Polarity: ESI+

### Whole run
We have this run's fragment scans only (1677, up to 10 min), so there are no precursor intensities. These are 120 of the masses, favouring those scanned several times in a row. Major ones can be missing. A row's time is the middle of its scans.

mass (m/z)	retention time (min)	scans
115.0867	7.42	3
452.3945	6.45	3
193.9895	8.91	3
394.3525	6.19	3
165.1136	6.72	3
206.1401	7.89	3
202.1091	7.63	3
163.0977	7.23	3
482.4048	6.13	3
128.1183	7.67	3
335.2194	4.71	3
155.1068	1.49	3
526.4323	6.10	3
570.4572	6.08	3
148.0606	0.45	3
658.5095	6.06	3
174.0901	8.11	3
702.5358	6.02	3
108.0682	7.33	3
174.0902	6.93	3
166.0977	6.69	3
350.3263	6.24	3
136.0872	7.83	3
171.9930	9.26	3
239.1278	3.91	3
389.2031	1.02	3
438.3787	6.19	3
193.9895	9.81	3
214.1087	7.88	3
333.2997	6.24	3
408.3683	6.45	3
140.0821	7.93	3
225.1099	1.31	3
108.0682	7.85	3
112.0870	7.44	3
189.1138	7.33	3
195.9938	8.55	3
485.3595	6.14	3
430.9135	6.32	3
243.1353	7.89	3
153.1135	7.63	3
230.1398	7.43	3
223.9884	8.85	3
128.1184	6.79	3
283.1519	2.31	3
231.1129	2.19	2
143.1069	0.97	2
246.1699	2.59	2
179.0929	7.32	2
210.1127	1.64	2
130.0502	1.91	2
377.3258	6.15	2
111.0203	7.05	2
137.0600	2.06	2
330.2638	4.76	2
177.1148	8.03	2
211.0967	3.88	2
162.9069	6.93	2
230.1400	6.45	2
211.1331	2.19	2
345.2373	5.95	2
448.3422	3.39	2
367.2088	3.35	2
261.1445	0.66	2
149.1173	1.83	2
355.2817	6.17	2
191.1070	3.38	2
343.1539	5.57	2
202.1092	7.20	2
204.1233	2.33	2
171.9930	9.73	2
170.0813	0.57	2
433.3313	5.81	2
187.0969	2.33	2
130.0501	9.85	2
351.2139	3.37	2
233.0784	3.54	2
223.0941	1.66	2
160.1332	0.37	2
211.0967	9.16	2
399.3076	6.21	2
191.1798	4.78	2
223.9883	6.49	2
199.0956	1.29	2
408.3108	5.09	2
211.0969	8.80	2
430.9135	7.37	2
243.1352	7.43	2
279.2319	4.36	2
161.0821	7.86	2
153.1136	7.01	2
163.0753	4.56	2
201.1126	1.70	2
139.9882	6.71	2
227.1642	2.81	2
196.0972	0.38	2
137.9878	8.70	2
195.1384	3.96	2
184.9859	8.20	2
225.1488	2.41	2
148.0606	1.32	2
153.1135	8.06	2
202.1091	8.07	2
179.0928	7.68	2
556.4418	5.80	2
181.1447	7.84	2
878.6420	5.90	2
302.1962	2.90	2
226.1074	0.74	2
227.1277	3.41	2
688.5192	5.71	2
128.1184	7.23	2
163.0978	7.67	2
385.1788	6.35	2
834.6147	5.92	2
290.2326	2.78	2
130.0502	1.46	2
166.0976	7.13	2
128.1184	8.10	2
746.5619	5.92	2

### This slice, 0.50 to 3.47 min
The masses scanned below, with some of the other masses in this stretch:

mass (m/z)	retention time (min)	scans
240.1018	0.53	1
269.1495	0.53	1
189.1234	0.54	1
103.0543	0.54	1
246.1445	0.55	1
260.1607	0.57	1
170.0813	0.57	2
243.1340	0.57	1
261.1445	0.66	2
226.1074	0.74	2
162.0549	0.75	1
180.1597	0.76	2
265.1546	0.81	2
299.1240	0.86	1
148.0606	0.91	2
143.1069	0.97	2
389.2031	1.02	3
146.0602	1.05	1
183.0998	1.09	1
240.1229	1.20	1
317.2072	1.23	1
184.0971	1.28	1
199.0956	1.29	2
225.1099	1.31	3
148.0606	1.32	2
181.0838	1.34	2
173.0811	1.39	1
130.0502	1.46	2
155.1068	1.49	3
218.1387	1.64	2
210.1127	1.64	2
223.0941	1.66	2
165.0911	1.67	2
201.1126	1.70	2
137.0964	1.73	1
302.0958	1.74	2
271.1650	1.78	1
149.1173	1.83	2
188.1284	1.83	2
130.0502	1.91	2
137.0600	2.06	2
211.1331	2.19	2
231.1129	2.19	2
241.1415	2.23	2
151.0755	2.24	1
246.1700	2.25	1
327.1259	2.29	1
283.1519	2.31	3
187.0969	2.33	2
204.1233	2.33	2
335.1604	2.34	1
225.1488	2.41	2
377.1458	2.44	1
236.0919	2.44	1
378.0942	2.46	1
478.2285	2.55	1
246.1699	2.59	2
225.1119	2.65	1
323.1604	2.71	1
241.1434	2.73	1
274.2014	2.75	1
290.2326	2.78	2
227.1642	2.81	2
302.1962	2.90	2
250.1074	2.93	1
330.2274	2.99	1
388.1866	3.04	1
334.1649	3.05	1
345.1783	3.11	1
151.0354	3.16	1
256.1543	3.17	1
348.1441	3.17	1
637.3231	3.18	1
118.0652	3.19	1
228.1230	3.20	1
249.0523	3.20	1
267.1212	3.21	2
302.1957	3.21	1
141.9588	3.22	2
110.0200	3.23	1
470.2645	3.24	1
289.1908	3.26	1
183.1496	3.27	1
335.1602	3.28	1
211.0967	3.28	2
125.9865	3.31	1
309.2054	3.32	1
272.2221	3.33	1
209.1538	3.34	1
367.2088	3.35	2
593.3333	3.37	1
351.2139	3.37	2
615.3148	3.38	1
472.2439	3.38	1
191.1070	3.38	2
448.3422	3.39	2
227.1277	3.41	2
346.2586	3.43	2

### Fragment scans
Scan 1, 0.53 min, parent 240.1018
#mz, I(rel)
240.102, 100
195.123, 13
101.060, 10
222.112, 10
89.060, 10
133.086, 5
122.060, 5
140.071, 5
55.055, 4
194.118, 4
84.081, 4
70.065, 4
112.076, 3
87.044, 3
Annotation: Small ions: 140.071 C7H10NO2+, 133.086 C6H13O3+, 122.060 C7H8NO+, 101.060 C5H9O2+, 89.060 C4H9O2+, 87.044 C4H7O2+, 84.081 C5H10N+, 70.065 C4H8N+, 55.055 C4H7+. Commonly read as 133.086 (polyethylene glycol unit), 89.060 (polyethylene glycol unit), 84.081 (lysine or pipecolate immonium), though other structures fit. Formula: undetermined. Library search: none.

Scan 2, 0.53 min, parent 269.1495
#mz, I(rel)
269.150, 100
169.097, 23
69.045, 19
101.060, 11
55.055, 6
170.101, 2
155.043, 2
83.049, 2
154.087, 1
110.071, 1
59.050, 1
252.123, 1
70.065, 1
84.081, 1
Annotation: Composition C13H21N2O4+; not identified further. Another ion of the same compound would help confirm this. Estimated probability 0.94.
Assigned peaks: m/z 55.055 C4H7+; m/z 59.050 C3H7O+; m/z 69.045 C3H5N2+; m/z 70.065 C4H8N+; m/z 83.049 C5H7O+; m/z 84.081 C5H10N+; m/z 101.060 C5H9O2+; m/z 154.087 C8H12NO2+; m/z 169.097 C8H13N2O2+; m/z 252.123 C13H18NO4+; m/z 269.150 precursor

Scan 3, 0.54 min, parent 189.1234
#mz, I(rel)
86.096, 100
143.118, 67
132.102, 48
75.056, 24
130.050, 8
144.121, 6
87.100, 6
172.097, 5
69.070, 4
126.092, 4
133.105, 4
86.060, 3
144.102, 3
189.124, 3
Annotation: C8H17N2O3+; most likely C8H16N2O3 as [M+H]+. No structure assigned. Estimated probability 0.95. Likely class: Carboxylic acids and derivatives.
Ranked candidates for C8H16N2O3 [M+H]+: Gly-Ile, CCC(C)C(NC(=O)CN)C(=O)O (0.15); Gly-Leu, CC(C)CC(NC(=O)CN)C(=O)O (0.12); something else (0.73)
Assigned peaks: m/z 69.070 C5H9+; m/z 75.056 C2H7N2O+; m/z 86.096 C5H12N+; m/z 126.092 C7H12NO+; m/z 130.050 C5H8NO3+; m/z 132.102 C6H14NO2+; m/z 143.118 C7H15N2O+; m/z 172.097 C8H14NO3+; m/z 189.124 precursor

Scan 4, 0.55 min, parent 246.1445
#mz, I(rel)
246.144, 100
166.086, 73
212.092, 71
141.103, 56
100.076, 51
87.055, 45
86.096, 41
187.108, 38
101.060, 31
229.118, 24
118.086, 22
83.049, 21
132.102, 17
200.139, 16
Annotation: C10H20N3O4+; most likely C10H19N3O4 as [M+H]+. No structure assigned. Estimated probability 0.97. Likely class: Carboxylic acids and derivatives.
Ranked candidates for C10H19N3O4 [M+H]+: Asparaginyl-Isoleucine, CCC(C)C(NC(=O)C(N)CC(N)=O)C(=O)O (0.11); Asn-Leu, CC(C)CC(NC(=O)C(N)CC(N)=O)C(=O)O (0.05); something else (0.84)
Assigned peaks: m/z 83.049 C5H7O+; m/z 86.096 C5H12N+; m/z 87.055 C3H7N2O+; m/z 100.076 C5H10NO+; m/z 101.060 C5H9O2+; m/z 118.086 C5H12NO2+; m/z 132.102 C6H14NO2+; m/z 141.103 C7H13N2O+; m/z 166.086 C9H12NO2+; m/z 187.108 C8H15N2O3+; m/z 200.139 C9H18N3O2+; m/z 229.118 C10H17N2O4+; m/z 246.144 precursor

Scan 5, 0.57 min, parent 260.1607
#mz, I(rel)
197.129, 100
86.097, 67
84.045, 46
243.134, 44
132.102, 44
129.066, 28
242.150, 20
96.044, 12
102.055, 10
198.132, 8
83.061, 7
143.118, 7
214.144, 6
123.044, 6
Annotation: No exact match. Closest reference: gamma-Glutamylleucine, CC(C)CC(N=C(O)CCC(N)C(=O)O)C(=O)O ([M+H]+ 261.1445), shifted by -0.9840 (+HN -O). Likely C11H21N3O4, observed as [M+H]+. The scaffold is a hypothesis.
Assigned peaks: m/z 83.061 C4H7N2+; m/z 84.045 C4H6NO+; m/z 86.097 C5H12N+; m/z 102.055 C4H8NO2+; m/z 129.066 C5H9N2O2+; m/z 132.102 C6H14NO2+; m/z 197.129 C10H17N2O2+; m/z 242.150 C11H20N3O3+; m/z 243.134 C11H19N2O4+

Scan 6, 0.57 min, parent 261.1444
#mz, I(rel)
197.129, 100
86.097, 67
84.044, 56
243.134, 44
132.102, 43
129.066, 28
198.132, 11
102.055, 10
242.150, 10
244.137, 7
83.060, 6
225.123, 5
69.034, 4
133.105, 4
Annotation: C11H21N2O5+; most likely C11H20N2O5 as [M+H]+. No structure assigned. Estimated probability 0.99. Likely class: Carboxylic acids and derivatives.
Ranked candidates for C11H20N2O5 [M+H]+: glutamylisoleucine, CCC(C)C(NC(=O)C(N)CCC(=O)O)C(=O)O (0.43); Glu-Leu, CC(C)CC(NC(=O)C(N)CCC(=O)O)C(=O)O (0.03); gamma-Glu-Ile, CCC(C)C(NC(=O)CCC(N)C(=O)O)C(=O)O (0.03); something else (0.51)
Assigned peaks: m/z 69.034 C4H5O+; m/z 83.060 C4H7N2+; m/z 84.044 C4H6NO+; m/z 86.097 C5H12N+; m/z 102.055 C4H8NO2+; m/z 129.066 C5H9N2O2+; m/z 132.102 C6H14NO2+; m/z 197.129 C10H17N2O2+; m/z 225.123 C11H17N2O3+; m/z 243.134 C11H19N2O4+

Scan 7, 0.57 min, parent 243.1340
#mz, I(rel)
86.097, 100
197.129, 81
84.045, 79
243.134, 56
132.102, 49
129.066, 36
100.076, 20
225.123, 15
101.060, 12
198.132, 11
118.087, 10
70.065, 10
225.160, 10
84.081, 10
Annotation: Elutes with scan 5, and the two masses fit one molecule, C11H21N3O4, as [M+H]+ there and [M+H-NH3]+ here. So this ion is probably C11H19N2O4+.
Assigned peaks: m/z 70.065 C4H8N+; m/z 84.045 C4H6NO+; m/z 84.081 C5H10N+; m/z 86.097 C5H12N+; m/z 100.076 C5H10NO+; m/z 101.060 C5H9O2+; m/z 118.087 C5H12NO2+; m/z 129.066 C5H9N2O2+; m/z 132.102 C6H14NO2+; m/z 197.129 C10H17N2O2+; m/z 225.123 C11H17N2O3+; m/z 243.134 precursor

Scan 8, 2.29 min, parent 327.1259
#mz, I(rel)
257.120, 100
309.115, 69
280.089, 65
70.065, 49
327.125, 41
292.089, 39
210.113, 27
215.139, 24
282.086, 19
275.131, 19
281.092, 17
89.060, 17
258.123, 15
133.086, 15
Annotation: C19H20ClN2O+; most likely C19H19ClN2O as [M+H]+. No structure assigned. Estimated probability 0.93. Likely class: Benzazepines.
Ranked candidates for C19H19ClN2O [M+H]+: OC1Cc2cccnc2C(=C2CCNCC2)c2ccc(Cl)cc21 (0.08); OC1Cc2cc(Cl)ccc2C(=C2CCNCC2)c2ncccc21 (0.07); something else (0.85)
Assigned peaks: m/z 70.065 C4H8N+; m/z 257.120 C19H15N+•; m/z 280.089 C18H15ClN+; m/z 292.089 C19H15ClN+; m/z 309.115 C19H18ClN2+; m/z 327.125 precursor

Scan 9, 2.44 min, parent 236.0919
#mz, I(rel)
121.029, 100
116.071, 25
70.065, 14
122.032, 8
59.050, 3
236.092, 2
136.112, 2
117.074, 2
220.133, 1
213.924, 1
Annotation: C12H14NO4+; most likely C12H13NO4 as [M+H]+. No structure assigned. Estimated probability 0.98.
Assigned peaks: m/z 70.065 C4H8N+; m/z 116.071 C5H10NO2+; m/z 121.029 C7H5O2+; m/z 236.092 precursor

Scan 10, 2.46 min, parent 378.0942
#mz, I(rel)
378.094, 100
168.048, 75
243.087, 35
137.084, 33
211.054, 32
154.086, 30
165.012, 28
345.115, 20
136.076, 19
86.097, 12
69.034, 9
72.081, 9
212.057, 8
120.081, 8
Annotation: Best ion formula, uncertain: C17H20N3O3S2+. Estimated probability 0.66.
Assigned peaks: m/z 69.034 C4H5O+; m/z 72.081 C4H10N+; m/z 86.097 C5H12N+; m/z 120.081 C8H10N+; m/z 136.076 C8H10NO+; m/z 137.084 C8H11NO+•; m/z 154.086 C8H12NO2+; m/z 165.012 C7H5N2OS+; m/z 168.048 C8H10NOS+; m/z 211.054 C9H11N2O2S+; m/z 345.115 C17H19N3O3S+•; m/z 378.094 precursor

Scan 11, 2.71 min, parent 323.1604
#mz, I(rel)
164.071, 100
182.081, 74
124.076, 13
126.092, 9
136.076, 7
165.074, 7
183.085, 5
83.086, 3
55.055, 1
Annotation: Best ion formula, uncertain: C16H23N2O5+. Estimated probability 0.51.
Assigned peaks: m/z 124.076 C7H10NO+; m/z 126.092 C7H12NO+; m/z 136.076 C8H10NO+; m/z 164.071 C9H10NO2+; m/z 182.081 C9H12NO3+

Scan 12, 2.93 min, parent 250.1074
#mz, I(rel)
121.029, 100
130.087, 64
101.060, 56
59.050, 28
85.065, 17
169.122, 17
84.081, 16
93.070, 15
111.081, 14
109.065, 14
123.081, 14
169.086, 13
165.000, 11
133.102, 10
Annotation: C13H16NO4+; most likely C13H15NO4 as [M+H]+. No structure assigned. Estimated probability 0.86.
Assigned peaks: m/z 59.050 C3H7O+; m/z 84.081 C5H10N+; m/z 85.065 C5H9O+; m/z 93.070 C7H9+; m/z 101.060 C5H9O2+; m/z 109.065 C7H9O+; m/z 111.081 C7H11O+; m/z 121.029 C7H5O2+; m/z 123.081 C8H11O+; m/z 130.087 C6H12NO2+; m/z 133.102 C10H13+; m/z 169.086 C9H13O3+

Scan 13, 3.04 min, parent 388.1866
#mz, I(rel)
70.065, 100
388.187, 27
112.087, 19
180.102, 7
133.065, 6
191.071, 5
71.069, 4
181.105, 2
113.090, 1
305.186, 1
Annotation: Best formula C20H25N3O5 as [M+H]+; not identified further.
Assigned peaks: m/z 70.065 C4H8N+; m/z 112.087 C5H10N3+; m/z 133.065 C9H9O+; m/z 180.102 C10H14NO2+; m/z 191.071 C11H11O3+; m/z 388.187 precursor

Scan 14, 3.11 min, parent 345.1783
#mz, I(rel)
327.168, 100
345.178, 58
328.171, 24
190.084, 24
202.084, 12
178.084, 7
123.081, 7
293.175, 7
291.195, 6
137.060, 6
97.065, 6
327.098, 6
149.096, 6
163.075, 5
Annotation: Best ion formula, uncertain: C17H26N2NaO4+. Another ion of the same compound would help confirm this. Estimated probability 0.66.
Assigned peaks: m/z 97.065 C6H9O+; m/z 123.081 C8H11O+; m/z 137.060 C8H9O2+; m/z 149.096 C10H13O+; m/z 163.075 C10H11O2+; m/z 178.084 C8H13NNaO2+; m/z 190.084 C9H13NNaO2+; m/z 202.084 C10H13NNaO2+; m/z 293.175 C17H25O4+; m/z 327.168 C17H24N2NaO3+; m/z 345.178 precursor

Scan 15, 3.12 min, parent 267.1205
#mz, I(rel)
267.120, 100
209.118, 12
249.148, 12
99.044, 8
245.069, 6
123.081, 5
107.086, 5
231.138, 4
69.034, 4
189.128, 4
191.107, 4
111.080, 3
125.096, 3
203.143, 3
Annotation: C12H20NaO5+; most likely C12H20O5 as [M+Na]+. No structure assigned. Estimated probability 0.84.
Assigned peaks: m/z 69.034 C4H5O+; m/z 99.044 C5H7O2+; m/z 107.086 C8H11+; m/z 111.080 C7H11O+; m/z 123.081 C8H11O+; m/z 125.096 C8H13O+; m/z 191.107 C12H15O2+; m/z 209.118 C12H17O3+; m/z 267.120 precursor

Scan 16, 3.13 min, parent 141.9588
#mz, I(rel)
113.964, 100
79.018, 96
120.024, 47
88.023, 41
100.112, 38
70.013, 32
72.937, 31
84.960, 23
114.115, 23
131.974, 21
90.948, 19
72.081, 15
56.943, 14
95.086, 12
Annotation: Reads as iron adduct ion (FeC3H4NO2+). Estimated probability 0.97.

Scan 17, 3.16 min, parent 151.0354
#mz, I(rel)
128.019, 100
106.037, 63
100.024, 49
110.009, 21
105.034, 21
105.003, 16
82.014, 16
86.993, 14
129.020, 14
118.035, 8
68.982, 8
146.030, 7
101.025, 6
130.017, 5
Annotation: Reads as magnesium adduct ion (MgC5H7N2O2+). Estimated probability 0.60.

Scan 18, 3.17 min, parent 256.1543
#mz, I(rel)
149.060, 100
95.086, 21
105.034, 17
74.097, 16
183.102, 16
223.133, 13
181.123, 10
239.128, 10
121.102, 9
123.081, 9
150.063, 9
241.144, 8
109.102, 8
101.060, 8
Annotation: Composition C13H22NO4+; not identified further. Some main peaks are unassigned, so the spectrum may be mixed.

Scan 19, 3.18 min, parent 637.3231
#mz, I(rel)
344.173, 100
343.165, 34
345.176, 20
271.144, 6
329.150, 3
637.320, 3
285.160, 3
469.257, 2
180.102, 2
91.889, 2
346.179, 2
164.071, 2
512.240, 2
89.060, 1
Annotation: C34H45N4O8+; most likely C17H22N2O4 as [2M+H]+. No structure assigned. Another ion of the same compound would help confirm this. Estimated probability 0.86.
Assigned peaks: m/z 271.144 C16H19N2O2+; m/z 343.165 C19H23N2O4+; m/z 344.173 C19H24N2O4+•; m/z 637.320 precursor

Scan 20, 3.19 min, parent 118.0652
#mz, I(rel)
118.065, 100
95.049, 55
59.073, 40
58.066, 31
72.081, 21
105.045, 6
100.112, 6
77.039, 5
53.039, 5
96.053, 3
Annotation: Composition C8H8N+; not identified further.

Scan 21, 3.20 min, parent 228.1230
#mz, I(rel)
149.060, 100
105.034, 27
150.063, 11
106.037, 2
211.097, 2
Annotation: Likely 2-(2-Hydroxyethoxy)ethyl benzoate, O=C(OCCOCCO)c1ccccc1 (C11H14O4, [M+NH4]+). Estimated probability 0.82.
Ranked candidates for C11H14O4 [M+NH4]+: 2-(2-Hydroxyethoxy)ethyl benzoate, O=C(OCCOCCO)c1ccccc1 (0.82); something else (0.18)
Assigned peaks: m/z 105.034 C7H5O+ benzoyl; m/z 149.060 C9H9O2+ (piece *CCOC(=O)c1ccccc1)

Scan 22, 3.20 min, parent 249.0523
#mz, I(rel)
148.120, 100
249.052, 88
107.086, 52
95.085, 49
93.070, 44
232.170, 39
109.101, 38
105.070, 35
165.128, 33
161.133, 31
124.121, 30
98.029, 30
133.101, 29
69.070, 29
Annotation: Appears at about the same time as scan 21, and together they fit one molecule, C11H14O4, as [M+NH4]+ there and [M+K]+ here. So this ion is probably C11H14KO4+.

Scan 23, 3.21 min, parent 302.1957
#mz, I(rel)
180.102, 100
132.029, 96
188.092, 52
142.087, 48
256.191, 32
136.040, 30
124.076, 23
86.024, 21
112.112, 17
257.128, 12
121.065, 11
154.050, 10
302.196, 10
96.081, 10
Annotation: C15H28NO5+; most likely C15H27NO5 as [M+H]+. No structure assigned. Estimated probability 0.97. Likely class: Carboxylic acids and derivatives.
Assigned peaks: m/z 86.024 C3H4NO2+; m/z 96.081 C6H10N+; m/z 112.112 C7H14N+; m/z 121.065 C8H9O+; m/z 124.076 C7H10NO+; m/z 132.029 C4H6NO4+; m/z 136.040 C7H6NO2+; m/z 142.087 C7H12NO2+; m/z 154.050 C7H8NO3+; m/z 188.092 C8H14NO4+; m/z 256.191 C14H26NO3+; m/z 302.196 precursor

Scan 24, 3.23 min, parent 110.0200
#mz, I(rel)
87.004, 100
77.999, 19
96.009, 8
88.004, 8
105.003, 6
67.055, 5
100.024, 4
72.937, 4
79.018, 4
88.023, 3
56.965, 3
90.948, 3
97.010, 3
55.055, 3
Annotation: Reads as inorganic or metal-containing ion. Estimated probability 0.91.

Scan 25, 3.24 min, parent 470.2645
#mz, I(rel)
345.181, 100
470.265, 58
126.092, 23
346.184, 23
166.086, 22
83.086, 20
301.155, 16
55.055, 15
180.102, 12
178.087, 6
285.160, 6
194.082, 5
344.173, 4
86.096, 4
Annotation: Best ion formula, uncertain: C26H36N3O5+. Possibly formed in the source. Estimated probability 0.83.
Assigned peaks: m/z 55.055 C4H7+; m/z 83.086 C6H11+; m/z 126.092 C7H12NO+; m/z 166.086 C9H12NO2+; m/z 178.087 C10H12NO2+; m/z 180.102 C10H14NO2+; m/z 194.082 C10H12NO3+; m/z 285.160 C17H21N2O2+; m/z 301.155 C17H21N2O3+; m/z 345.181 C19H25N2O4+; m/z 470.265 precursor

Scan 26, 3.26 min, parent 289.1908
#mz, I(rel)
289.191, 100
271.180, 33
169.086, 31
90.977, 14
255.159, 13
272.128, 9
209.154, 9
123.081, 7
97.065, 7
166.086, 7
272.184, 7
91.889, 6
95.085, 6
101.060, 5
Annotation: Best ion formula, uncertain: C17H25N2O2+. Estimated probability 0.52.
Assigned peaks: m/z 95.085 C7H11+; m/z 97.065 C6H9O+; m/z 101.060 C5H9O2+; m/z 123.081 C8H11O+; m/z 166.086 C9H12NO2+; m/z 209.154 C13H21O2+; m/z 271.180 C17H23N2O+; m/z 289.191 precursor

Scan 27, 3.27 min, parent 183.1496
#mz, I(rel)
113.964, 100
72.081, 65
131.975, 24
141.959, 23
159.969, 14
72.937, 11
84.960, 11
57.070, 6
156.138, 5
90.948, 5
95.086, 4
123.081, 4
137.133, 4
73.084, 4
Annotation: C10H19N2O+; most likely C10H18N2O as [M+H]+. No structure assigned. Some main peaks are unassigned, so the spectrum may be mixed.

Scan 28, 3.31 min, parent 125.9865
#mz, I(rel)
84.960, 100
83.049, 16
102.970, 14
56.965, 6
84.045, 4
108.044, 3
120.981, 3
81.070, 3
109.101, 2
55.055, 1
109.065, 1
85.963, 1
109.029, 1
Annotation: Reads as calcium adduct ion (CaC3H4NO2+). Estimated probability 0.65.

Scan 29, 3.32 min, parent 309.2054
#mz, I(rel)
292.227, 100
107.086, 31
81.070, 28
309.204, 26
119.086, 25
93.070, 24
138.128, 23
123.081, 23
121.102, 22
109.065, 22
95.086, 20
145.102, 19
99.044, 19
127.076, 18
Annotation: Best ion formula, uncertain: C18H29O4+. Estimated probability 0.81.
Assigned peaks: m/z 81.070 C6H9+; m/z 93.070 C7H9+; m/z 95.086 C7H11+; m/z 99.044 C5H7O2+; m/z 107.086 C8H11+; m/z 109.065 C7H9O+; m/z 119.086 C9H11+; m/z 121.102 C9H13+; m/z 123.081 C8H11O+; m/z 127.076 C7H11O2+; m/z 145.102 C11H13+; m/z 309.204 precursor

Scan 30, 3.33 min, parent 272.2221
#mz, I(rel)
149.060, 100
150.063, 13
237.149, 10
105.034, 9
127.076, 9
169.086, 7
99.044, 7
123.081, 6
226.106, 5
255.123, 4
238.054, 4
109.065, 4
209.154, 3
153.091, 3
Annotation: Best ion formula, uncertain: C15H30NO3+.

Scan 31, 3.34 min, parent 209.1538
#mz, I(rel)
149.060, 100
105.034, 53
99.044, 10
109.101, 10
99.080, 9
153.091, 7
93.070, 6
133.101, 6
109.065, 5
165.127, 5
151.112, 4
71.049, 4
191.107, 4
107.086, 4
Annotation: C13H21O2+; most likely C13H20O2 as [M+H]+. No structure assigned. Some main peaks are unassigned, so the spectrum may be mixed.

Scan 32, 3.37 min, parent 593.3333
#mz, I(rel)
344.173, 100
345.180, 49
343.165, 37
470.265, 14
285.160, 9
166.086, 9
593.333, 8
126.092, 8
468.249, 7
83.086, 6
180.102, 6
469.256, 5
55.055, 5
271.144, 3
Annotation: C33H45N4O6+; most likely C33H44N4O6 as [M+H]+. No structure assigned. Estimated probability 0.72.
Ranked candidates for C33H44N4O6 [M+H]+: CCC1=C(C)C(Cc2[nH]c(C=C3N=C(CC4NC(=O)C(C)C4CC)C(C)=C3CCC(=O)O)c(CCC(=O)O)c2C)NC1=O (in silico) (0.16); something else (0.84)
Assigned peaks: m/z 55.055 C4H7+; m/z 83.086 C6H11+; m/z 126.092 C7H12NO+; m/z 166.086 C9H12NO2+; m/z 180.102 C10H14NO2+; m/z 285.160 C17H21N2O2+; m/z 343.165 C19H23N2O4+; m/z 344.173 C19H24N2O4+•; m/z 468.249 C26H34N3O5+; m/z 470.265 C26H36N3O5+; m/z 593.333 precursor

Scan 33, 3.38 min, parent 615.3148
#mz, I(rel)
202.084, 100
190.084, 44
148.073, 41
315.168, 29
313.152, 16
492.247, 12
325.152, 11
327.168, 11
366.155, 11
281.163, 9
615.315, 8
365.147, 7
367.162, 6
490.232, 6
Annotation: Elutes with scan 32, and the two masses fit one molecule, C33H44N4O6, as [M+H]+ there and [M+Na]+ here. Tentatively Urobilinogen, CCC1=C(C)C(Cc2[nH]c(Cc3[nH]c(CC4NC(=O)C(C)=C4CC)c(C)c3CCC(=O)O)c(CCC(=O)O)c2C)NC1=O (C33H44N4O6, [M+Na]+). Estimated probability 0.63. Likely class: Tetrapyrroles and derivatives.
Ranked candidates for C33H44N4O6 [M+Na]+: Urobilinogen, CCC1=C(C)C(Cc2[nH]c(Cc3[nH]c(CC4NC(=O)C(C)=C4CC)c(C)c3CCC(=O)O)c(CCC(=O)O)c2C)NC1=O (0.63); CCC1=C(C)C(Cc2[nH]c(Cc3[nH]c(CC4NC(=O)C(CC)=C4C)c(C)c3CCC(=O)O)c(CCC(=O)O)c2C)NC1=O (0.04); something else (0.33)
Assigned peaks: m/z 148.073 C7H11NNaO+; m/z 190.084 C9H13NNaO2+; m/z 202.084 C10H13NNaO2+; m/z 281.163 C16H22N2NaO+; m/z 313.152 C16H22N2NaO3+; m/z 315.168 C16H24N2NaO3+; m/z 325.152 C17H22N2NaO3+; m/z 327.168 C17H24N2NaO3+; m/z 365.147 C19H22N2NaO4+; m/z 367.162 C16H23N4O6+; m/z 490.232 C26H33N3NaO5+; m/z 492.247 C26H35N3NaO5+; m/z 615.315 precursor

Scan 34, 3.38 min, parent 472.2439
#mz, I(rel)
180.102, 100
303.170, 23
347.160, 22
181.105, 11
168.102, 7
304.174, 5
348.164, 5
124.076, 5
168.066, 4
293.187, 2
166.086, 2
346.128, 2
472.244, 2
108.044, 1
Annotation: Best ion formula, uncertain: C25H34N3O6+. This scan alone may not settle the call. Estimated probability 0.83.
Assigned peaks: m/z 124.076 C7H10NO+; m/z 168.066 C8H10NO3+; m/z 168.102 C9H14NO2+; m/z 180.102 C10H14NO2+; m/z 303.170 C17H23N2O3+; m/z 347.160 C18H23N2O5+; m/z 472.244 precursor

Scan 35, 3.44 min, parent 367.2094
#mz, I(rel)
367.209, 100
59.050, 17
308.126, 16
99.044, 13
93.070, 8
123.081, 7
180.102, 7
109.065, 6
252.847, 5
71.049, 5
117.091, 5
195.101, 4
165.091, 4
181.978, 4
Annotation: Best ion formula, uncertain: C18H32NaO6+. This scan alone may not settle the call. Estimated probability 0.89.
Assigned peaks: m/z 59.050 C3H7O+; m/z 71.049 C4H7O+; m/z 93.070 C7H9+; m/z 99.044 C5H7O2+; m/z 109.065 C7H9O+; m/z 117.091 C6H13O2+; m/z 123.081 C8H11O+; m/z 165.091 C10H13O2+; m/z 367.209 precursor

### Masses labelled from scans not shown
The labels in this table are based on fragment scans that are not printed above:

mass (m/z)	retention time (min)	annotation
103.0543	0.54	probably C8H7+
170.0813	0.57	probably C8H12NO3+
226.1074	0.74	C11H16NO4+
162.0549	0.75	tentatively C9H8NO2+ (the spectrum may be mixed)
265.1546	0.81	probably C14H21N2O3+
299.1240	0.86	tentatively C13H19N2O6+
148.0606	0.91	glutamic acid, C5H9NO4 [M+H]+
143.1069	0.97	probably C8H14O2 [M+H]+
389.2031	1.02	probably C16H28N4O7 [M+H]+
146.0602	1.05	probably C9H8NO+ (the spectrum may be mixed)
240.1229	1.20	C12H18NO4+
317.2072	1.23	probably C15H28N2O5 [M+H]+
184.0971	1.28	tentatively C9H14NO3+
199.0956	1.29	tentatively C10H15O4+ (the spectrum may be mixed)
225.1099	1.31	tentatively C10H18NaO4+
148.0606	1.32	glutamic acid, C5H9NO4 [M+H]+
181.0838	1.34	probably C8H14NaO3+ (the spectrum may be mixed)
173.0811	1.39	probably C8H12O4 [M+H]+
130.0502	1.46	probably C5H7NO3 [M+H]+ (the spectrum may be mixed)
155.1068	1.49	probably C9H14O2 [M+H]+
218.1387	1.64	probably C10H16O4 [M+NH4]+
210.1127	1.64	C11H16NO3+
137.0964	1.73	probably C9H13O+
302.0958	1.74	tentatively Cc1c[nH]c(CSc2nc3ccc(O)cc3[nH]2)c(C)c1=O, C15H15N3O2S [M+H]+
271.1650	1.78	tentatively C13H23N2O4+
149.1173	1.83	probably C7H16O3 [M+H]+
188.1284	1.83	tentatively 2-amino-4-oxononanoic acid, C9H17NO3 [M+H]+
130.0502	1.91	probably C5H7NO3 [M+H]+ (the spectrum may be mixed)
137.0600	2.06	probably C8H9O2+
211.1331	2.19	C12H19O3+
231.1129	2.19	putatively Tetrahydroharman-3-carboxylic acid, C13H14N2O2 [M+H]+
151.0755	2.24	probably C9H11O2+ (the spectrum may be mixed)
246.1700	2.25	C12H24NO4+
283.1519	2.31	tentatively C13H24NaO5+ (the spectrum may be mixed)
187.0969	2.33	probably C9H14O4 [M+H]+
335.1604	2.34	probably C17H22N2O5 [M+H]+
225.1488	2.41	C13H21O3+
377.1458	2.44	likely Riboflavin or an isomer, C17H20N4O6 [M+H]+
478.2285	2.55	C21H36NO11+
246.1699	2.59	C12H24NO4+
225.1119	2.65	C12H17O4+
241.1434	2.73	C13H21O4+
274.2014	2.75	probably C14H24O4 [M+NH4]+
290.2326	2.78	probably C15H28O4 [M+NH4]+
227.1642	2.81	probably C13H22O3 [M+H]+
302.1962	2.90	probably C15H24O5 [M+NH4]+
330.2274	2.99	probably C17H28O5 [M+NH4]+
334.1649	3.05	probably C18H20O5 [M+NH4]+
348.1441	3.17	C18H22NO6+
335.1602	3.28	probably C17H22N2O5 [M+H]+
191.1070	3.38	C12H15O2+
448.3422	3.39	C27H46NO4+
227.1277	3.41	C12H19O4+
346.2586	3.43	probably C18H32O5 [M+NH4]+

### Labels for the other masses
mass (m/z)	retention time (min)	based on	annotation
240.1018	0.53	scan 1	unlabelled
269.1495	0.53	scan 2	probably C13H21N2O4+
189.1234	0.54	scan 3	probably C8H16N2O3 [M+H]+
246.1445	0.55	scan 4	probably C10H19N3O4 [M+H]+
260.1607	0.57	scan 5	probably C11H21N3O4 [M+H]+
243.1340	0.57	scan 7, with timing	probably [M+H-NH3]+ of the molecule that gives 260.1607 (C11H21N3O4)
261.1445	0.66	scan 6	probably C11H20N2O5 [M+H]+
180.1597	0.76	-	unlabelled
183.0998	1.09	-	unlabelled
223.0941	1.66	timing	probably [M+Na]+ of the molecule that gives 218.1387 (C10H16O4)
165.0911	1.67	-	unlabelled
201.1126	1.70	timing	probably [M+H]+ of the molecule that gives 218.1387 (C10H16O4)
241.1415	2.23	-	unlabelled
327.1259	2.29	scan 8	probably C19H19ClN2O [M+H]+
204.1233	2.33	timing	probably [M+NH4]+ of the molecule that gives 187.0969 (C9H14O4)
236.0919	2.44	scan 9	probably C12H13NO4 [M+H]+
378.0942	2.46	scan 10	tentatively C17H20N3O3S2+
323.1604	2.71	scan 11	tentatively C16H23N2O5+
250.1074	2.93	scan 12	probably C13H15NO4 [M+H]+
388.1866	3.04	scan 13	probably C20H25N3O5 [M+H]+
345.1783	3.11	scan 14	tentatively C17H26N2NaO4+
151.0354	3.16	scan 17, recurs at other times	probably a magnesium adduct ion (perhaps background, or a peak's tail)
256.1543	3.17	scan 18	probably C13H22NO4+ (the spectrum may be mixed)
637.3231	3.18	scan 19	probably C17H22N2O4 [2M+H]+
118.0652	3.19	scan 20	probably C8H8N+
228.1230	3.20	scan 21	likely 2-(2-Hydroxyethoxy)ethyl benzoate, C11H14O4 [M+NH4]+, usually a lab contaminant
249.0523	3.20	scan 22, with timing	probably [M+K]+ of the molecule that gives 228.1230 (likely 2-(2-Hydroxyethoxy)ethyl benzoate), usually a lab contaminant
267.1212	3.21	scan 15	probably C12H20O5 [M+Na]+
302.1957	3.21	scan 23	probably C15H27NO5 [M+H]+
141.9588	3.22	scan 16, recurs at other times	probably an iron adduct ion (perhaps background, or a peak's tail)
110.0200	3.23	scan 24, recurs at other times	probably an inorganic or metal-containing ion (perhaps background, or a peak's tail)
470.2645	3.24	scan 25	tentatively C26H36N3O5+
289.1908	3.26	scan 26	tentatively C17H25N2O2+
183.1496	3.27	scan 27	probably C10H18N2O [M+H]+ (the spectrum may be mixed)
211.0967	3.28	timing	probably [M+H]+ of the molecule that gives 228.1230 (likely 2-(2-Hydroxyethoxy)ethyl benzoate), usually a lab contaminant
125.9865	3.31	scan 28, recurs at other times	probably a calcium adduct ion (perhaps background, or a peak's tail)
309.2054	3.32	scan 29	tentatively C18H29O4+
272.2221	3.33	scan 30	tentatively C15H30NO3+
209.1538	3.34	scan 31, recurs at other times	probably C13H20O2 [M+H]+ (the spectrum may be mixed) (perhaps background, or a peak's tail)
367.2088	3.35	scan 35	tentatively C18H32NaO6+
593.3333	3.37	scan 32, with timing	probably [M+H]+ of the molecule that gives 615.3148 (tentatively Urobilinogen)
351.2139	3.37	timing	probably [M+Na]+ of the molecule that gives 346.2586 (C18H32O5)
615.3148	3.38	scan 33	tentatively Urobilinogen, C33H44N4O6 [M+Na]+
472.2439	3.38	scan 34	tentatively C25H34N3O6+

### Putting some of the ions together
- At 0.57 min, 2 masses probably come from one molecule, C11H21N3O4: 260.1607 [M+H]+ and 243.1340 [M+H-NH3]+.
- At 1.64 min, 3 masses probably come from one molecule, C10H16O4: 218.1387 [M+NH4]+, 201.1126 [M+H]+ and 223.0941 [M+Na]+.
- At 2.33 min, 2 masses probably come from one molecule, C9H14O4: 187.0969 [M+H]+ and 204.1233 [M+NH4]+.
- At 3.20 min, 3 masses probably come from one molecule, likely 2-(2-Hydroxyethoxy)ethyl benzoate (C11H14O4), usually a lab contaminant: 228.1230 [M+NH4]+, 211.0967 [M+H]+ and 249.0523 [M+K]+.
- At 3.38 min, 2 masses probably come from one molecule, tentatively Urobilinogen (C33H44N4O6): 615.3148 [M+Na]+ and 593.3333 [M+H]+.
- At 3.43 min, 2 masses probably come from one molecule, C18H32O5: 346.2586 [M+NH4]+ and 351.2139 [M+Na]+.